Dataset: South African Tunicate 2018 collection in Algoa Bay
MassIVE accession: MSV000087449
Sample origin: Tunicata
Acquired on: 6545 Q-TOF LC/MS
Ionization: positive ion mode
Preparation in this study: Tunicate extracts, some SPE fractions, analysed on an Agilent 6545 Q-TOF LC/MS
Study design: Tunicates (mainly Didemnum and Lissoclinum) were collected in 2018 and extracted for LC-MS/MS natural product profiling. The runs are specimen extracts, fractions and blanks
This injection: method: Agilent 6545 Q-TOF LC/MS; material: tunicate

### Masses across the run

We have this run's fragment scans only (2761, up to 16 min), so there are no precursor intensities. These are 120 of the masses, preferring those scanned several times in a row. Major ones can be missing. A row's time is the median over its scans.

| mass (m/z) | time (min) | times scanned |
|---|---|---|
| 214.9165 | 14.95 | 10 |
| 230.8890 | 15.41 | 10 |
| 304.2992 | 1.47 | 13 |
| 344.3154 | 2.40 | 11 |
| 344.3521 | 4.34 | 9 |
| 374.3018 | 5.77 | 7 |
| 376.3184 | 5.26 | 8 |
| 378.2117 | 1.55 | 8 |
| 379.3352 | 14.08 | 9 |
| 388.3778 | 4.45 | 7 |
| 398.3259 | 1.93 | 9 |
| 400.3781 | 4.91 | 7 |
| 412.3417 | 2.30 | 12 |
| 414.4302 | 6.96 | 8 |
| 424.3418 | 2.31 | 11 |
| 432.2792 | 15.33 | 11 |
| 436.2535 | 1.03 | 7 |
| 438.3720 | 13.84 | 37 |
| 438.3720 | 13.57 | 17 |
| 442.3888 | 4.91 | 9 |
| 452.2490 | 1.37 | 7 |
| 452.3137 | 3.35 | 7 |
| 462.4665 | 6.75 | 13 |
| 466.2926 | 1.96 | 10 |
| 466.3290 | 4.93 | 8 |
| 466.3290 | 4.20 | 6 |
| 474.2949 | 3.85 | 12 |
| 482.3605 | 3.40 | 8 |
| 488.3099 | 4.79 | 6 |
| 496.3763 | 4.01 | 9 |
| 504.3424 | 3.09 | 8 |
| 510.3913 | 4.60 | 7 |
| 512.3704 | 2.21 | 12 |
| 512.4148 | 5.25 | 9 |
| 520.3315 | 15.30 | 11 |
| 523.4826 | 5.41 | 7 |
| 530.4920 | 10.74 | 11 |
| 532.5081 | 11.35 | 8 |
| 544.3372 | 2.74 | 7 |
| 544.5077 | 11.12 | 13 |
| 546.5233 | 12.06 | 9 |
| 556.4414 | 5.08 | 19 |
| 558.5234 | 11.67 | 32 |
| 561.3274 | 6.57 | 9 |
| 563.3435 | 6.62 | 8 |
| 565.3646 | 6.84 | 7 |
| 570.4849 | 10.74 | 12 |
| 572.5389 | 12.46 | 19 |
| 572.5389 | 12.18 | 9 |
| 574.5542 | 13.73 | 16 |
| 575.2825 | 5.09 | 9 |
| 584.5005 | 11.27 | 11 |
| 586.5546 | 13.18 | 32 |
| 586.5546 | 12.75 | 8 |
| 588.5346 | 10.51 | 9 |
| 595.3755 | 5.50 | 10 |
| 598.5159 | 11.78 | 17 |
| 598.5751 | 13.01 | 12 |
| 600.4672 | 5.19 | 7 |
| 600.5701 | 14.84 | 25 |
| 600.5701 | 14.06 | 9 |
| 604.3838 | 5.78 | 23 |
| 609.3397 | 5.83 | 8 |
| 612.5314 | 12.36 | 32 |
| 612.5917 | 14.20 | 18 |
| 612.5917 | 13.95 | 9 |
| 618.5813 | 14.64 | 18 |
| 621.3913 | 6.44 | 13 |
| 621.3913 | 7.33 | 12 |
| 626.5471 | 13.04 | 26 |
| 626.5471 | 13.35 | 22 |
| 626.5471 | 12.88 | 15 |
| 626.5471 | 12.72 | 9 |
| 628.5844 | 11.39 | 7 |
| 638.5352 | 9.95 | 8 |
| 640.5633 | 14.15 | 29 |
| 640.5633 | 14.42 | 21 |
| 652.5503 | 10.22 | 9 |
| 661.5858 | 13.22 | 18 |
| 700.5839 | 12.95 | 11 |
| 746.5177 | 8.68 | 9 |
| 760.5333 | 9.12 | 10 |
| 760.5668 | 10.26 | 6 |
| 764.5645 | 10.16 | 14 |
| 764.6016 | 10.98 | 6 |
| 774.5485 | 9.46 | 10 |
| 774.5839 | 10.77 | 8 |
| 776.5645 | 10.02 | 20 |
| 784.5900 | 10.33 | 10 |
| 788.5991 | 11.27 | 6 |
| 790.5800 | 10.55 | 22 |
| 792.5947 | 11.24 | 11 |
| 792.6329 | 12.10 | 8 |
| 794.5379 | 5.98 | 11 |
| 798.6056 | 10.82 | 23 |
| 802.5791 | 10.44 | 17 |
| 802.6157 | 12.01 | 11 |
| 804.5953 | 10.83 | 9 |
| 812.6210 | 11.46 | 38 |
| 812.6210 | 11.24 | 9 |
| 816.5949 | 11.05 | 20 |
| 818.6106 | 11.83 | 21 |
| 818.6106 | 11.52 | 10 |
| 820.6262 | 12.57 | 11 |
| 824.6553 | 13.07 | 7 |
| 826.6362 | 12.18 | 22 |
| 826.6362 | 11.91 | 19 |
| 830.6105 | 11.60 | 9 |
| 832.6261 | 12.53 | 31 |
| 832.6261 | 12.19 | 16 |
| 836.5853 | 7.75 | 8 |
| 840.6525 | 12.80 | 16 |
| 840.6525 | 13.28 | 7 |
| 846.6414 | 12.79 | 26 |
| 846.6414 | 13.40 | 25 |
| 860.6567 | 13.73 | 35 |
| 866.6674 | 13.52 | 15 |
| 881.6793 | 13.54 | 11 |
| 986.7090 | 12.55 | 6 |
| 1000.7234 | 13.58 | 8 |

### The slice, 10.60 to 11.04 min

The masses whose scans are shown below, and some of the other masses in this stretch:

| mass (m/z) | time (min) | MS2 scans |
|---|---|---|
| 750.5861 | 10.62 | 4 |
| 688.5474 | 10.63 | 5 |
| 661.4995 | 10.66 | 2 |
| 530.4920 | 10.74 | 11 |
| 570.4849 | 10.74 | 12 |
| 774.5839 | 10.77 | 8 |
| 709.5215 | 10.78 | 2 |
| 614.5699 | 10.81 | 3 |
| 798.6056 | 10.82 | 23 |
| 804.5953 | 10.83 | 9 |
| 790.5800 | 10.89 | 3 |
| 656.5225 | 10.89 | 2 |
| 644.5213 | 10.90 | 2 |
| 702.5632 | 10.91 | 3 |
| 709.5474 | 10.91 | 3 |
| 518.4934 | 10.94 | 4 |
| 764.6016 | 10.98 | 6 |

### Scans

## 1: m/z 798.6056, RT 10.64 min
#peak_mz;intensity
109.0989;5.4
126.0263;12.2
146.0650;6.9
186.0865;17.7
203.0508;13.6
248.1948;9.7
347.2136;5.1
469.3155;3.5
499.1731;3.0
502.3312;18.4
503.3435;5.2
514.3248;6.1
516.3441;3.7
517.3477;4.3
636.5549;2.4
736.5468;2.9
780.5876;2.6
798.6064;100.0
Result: A weak lead: HexCer 37:0;O4, C43H85NO10, [M+Na]+.
Peak formulas, by exact mass: 203.0508: C6H12NaO6+; 502.3312: C24H49NNaO8+; 798.6064: precursor

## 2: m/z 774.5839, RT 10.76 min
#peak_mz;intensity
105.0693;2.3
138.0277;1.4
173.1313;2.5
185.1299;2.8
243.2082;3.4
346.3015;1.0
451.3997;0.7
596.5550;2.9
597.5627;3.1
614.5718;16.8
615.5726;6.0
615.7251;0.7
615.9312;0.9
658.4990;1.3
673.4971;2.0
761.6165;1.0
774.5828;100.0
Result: Small ions: 173.1313 C13H17+, 105.0693 C8H9+. No confident formula. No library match.

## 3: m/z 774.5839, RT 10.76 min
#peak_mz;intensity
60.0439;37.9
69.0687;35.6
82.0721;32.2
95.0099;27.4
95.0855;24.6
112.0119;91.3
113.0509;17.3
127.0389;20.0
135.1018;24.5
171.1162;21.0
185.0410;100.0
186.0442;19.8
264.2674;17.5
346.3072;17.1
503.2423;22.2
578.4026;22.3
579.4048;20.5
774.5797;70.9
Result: Small ions: 171.1162 C13H15+, 135.1018 C6H15O3+, 127.0389 C6H7O3+, 95.0855 C7H11+, 69.0687 C5H9+, 60.0439 C2H6NO+. No confident formula. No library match.

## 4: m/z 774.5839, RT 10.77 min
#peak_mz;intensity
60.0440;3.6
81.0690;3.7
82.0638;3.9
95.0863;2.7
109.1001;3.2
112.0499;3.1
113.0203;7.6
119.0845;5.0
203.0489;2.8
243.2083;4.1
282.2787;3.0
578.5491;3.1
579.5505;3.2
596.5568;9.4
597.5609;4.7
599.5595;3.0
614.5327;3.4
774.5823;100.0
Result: Small ions: 119.0845 C9H11+, 112.0499 C4H6N3O+, 109.1001 C8H13+, 81.0690 C6H9+, 60.0440 C2H6NO+. No confident formula. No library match.

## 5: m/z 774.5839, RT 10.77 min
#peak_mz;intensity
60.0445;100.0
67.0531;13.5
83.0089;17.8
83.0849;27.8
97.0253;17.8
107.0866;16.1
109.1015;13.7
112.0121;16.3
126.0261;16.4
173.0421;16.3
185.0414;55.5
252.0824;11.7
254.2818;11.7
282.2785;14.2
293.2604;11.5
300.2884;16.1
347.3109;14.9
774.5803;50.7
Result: Small ions: 109.1015 C8H13+, 83.0849 C6H11+, 67.0531 C5H7+, 60.0445 C2H6NO+. No confident formula. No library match.

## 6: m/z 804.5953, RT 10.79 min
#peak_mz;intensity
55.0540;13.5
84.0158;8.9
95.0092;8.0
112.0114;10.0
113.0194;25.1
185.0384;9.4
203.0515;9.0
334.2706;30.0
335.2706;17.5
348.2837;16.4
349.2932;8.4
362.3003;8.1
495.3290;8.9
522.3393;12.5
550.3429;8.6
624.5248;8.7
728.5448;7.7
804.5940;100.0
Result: Small ions: 55.0540 C4H7+. No confident formula. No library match.

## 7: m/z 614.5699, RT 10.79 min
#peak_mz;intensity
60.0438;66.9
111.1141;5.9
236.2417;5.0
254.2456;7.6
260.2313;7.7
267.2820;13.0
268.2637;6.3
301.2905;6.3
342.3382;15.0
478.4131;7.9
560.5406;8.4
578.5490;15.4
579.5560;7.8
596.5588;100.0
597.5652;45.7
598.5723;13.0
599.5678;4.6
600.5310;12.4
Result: Likely formula C37H75NO5 ([M+H]+, ion C37H76NO5+).
Peak formulas, by exact mass: 60.0438: C2H6NO+; 254.2456: C16H32NO+; 268.2637: C17H34NO+; 560.5406: C37H70NO2+ (loss of 3 H2O); 578.5490: C37H72NO3+ (loss of 2 H2O); 596.5588: C37H74NO4+ (loss of H2O)

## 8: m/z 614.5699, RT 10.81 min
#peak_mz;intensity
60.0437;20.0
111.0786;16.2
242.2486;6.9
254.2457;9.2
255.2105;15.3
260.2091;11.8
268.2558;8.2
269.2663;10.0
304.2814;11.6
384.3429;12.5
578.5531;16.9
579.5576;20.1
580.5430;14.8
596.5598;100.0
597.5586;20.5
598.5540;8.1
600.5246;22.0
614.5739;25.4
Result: Likely the lipid Cer 37:0;O4 (C37H75NO5, [M+H]+).
Peak formulas, by exact mass: 60.0437: C2H6NO+; 254.2457: C16H32NO+; 255.2105: C19H27+; 596.5598: C37H74NO4+ (loss of H2O); 614.5739: precursor

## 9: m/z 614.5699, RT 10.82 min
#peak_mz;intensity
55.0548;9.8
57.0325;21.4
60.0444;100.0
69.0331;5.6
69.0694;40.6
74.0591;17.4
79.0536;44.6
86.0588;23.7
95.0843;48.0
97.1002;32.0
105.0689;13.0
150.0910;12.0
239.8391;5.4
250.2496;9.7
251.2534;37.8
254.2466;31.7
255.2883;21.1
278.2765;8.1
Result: Likely formula C37H75NO5 ([M+H]+, ion C37H76NO5+). This scan alone may not settle the call.
Peak formulas, by exact mass: 55.0548: C4H7+; 57.0325: C3H5O+; 60.0444: C2H6NO+; 69.0331: C4H5O+; 69.0694: C5H9+; 74.0591: C3H8NO+; 79.0536: C6H7+; 86.0588: C4H8NO+; 95.0843: C7H11+; 97.1002: C7H13+; 105.0689: C8H9+; 150.0910: C9H12NO+; 254.2466: C16H32NO+

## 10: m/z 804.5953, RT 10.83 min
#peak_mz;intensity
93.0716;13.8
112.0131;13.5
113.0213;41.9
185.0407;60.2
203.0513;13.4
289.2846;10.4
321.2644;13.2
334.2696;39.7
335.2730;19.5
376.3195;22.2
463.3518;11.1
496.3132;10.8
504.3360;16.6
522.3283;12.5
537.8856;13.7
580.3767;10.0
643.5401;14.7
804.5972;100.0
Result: No confident formula. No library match.

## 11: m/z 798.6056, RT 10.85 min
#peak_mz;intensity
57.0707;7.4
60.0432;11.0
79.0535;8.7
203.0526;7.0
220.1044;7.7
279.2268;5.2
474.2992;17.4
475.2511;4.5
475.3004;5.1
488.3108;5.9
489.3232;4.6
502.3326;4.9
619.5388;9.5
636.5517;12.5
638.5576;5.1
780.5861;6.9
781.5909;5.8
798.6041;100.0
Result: Mass differences fit C6H10O5 to 636.5517. Small ions: 79.0535 C6H7+. No confident formula. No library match.

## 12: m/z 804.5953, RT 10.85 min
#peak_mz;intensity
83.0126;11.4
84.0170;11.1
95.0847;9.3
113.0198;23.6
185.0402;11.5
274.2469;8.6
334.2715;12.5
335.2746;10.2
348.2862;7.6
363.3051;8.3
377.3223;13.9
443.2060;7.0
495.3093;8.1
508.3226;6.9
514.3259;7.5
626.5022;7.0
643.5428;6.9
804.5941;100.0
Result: Small ions: 95.0847 C7H11+, 83.0126 C4H3O2+. No confident formula. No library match.

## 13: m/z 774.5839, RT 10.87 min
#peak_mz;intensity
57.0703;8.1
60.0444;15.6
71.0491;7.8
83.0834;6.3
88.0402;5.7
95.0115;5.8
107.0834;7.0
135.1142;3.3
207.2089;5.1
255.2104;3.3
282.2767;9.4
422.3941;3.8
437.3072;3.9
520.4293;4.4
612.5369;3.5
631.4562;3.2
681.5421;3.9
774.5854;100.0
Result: Small ions: 95.0115 C5H3O2+, 71.0491 C4H7O+, 60.0444 C2H6NO+, 57.0703 C4H9+. No confident formula. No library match.

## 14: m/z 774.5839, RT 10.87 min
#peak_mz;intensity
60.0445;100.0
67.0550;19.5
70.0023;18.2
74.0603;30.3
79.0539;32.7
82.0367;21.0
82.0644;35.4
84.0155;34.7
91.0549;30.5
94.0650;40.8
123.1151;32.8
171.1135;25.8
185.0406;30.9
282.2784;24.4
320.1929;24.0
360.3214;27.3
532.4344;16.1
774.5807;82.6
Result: Small ions: 94.0650 C6H8N+, 82.0644 C5H8N+, 79.0539 C6H7+, 74.0603 C3H8NO+, 60.0445 C2H6NO+. No confident formula. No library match.

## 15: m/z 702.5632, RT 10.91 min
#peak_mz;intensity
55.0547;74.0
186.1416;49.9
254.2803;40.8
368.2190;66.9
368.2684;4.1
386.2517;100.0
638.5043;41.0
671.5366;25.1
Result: Tentative composition C38H76N3O8+.
Peak formulas, by exact mass: 55.0547: C4H7+; 368.2190: C23H30NO3+; 368.2684: C23H34N3O+; 386.2517: C20H36NO6+; 638.5043: C36H68N3O6+
Chance of each structure for C38H72N2O8 [M+NH4]+: Calcium ionophore I, CCOC(=O)CCCCCCCCCCCN(C)C(=O)COC(C)C(C)OCC(=O)N(C)CCCCCCCCCCCC(=O)OCC (46%); something else (54%)

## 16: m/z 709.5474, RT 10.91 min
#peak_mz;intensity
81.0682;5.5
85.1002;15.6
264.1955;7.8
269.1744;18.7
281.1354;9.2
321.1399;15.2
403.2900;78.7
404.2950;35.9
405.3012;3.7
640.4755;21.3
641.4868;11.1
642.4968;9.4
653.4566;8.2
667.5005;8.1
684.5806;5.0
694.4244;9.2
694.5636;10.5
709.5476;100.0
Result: Mass differences fit C3H6 to 667.5005. Small ions: 85.1002 C6H13+. No confident formula. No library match.

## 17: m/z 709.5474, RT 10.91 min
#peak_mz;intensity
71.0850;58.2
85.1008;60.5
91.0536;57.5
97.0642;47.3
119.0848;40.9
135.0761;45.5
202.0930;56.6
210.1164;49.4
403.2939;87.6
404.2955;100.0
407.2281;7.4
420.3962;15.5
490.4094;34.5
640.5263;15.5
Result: Small ions: 119.0848 C9H11+, 91.0536 C7H7+, 85.1008 C6H13+, 71.0850 C5H11+. No confident formula. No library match.

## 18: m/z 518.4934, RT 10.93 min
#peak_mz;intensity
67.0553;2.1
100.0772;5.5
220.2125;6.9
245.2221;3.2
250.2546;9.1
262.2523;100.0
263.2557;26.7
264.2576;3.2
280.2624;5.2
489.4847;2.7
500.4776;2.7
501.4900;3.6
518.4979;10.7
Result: The ion is C34H64NO2+. This scan alone may not settle the call.
Peak formulas, by exact mass: 262.2523: C18H32N+; 280.2624: C18H34NO+

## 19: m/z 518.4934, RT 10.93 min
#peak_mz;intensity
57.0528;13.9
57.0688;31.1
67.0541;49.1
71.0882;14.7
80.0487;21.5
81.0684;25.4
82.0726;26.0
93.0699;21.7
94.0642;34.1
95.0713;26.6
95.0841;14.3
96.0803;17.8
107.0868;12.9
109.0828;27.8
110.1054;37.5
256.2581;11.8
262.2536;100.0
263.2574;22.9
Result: The ion is C34H64NO2+.

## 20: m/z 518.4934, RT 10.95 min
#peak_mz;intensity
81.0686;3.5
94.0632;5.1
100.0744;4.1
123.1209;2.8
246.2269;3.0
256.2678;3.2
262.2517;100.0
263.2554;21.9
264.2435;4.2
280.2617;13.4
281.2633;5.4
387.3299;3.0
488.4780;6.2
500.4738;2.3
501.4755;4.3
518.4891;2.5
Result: The ion is C34H64NO2+. This scan alone may not settle the call.
Peak formulas, by exact mass: 262.2517: C18H32N+; 280.2617: C18H34NO+; 488.4780: C33H62NO+ (loss of CH2O); 518.4891: precursor

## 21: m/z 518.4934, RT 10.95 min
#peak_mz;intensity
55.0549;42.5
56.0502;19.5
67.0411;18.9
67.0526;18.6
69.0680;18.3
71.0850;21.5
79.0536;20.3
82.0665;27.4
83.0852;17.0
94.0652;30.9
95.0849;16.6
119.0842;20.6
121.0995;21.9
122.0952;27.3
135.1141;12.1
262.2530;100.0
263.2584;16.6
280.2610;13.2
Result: The ion is C34H64NO2+.
Peak formulas, by exact mass: 55.0549: C4H7+; 56.0502: C3H6N+; 71.0850: C5H11+; 79.0536: C6H7+; 83.0852: C6H11+; 94.0652: C6H8N+; 95.0849: C7H11+; 119.0842: C9H11+; 122.0952: C8H12N+; 262.2530: C18H32N+; 280.2610: C18H34NO+

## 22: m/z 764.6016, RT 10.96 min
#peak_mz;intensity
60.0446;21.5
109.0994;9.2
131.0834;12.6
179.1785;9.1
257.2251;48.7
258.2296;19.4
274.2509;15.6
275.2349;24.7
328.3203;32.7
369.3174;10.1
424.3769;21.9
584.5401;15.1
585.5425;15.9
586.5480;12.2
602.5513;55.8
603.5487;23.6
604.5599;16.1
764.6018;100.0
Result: Small ions: 60.0446 C2H6NO+. No confident formula. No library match.

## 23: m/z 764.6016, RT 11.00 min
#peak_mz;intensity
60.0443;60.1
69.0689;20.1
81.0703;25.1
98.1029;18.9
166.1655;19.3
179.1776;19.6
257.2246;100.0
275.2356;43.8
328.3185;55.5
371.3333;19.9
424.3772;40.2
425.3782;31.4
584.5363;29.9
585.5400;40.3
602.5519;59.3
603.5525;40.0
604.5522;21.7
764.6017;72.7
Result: Mass differences fit C6H12O6 to 584.5363. Small ions: 81.0703 C6H9+, 69.0689 C5H9+, 60.0443 C2H6NO+. No confident formula. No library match.

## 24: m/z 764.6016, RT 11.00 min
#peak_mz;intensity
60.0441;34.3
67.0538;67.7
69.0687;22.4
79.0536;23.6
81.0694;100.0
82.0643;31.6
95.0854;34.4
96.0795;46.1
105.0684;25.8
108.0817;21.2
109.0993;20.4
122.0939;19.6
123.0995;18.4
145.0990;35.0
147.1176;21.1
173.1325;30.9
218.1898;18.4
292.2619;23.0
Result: Small ions: 173.1325 C13H17+, 95.0854 C7H11+, 82.0643 C5H8N+, 81.0694 C6H9+, 79.0536 C6H7+, 69.0687 C5H9+, 67.0538 C5H7+, 60.0441 C2H6NO+. No confident formula. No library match.

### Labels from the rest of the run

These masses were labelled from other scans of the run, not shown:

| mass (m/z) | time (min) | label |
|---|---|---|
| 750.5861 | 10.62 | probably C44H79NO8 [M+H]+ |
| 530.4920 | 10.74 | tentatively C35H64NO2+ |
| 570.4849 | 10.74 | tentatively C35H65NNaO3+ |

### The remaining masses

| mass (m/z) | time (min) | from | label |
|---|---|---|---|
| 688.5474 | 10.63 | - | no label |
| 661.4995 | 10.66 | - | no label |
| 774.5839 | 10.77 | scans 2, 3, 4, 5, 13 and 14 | no label |
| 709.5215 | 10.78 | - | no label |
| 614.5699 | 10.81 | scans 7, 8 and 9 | likely Cer 37:0;O4, C37H75NO5 [M+H]+ |
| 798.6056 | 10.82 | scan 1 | tentatively HexCer 37:0;O4, C43H85NO10 [M+Na]+ |
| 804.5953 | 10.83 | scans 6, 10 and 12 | no label |
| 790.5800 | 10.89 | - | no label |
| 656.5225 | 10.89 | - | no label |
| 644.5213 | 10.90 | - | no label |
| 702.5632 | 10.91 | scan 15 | tentatively C38H76N3O8+ |
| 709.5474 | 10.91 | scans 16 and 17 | no label |
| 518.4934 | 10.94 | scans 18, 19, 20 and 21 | probably C34H64NO2+ |
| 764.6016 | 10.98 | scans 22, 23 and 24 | no label |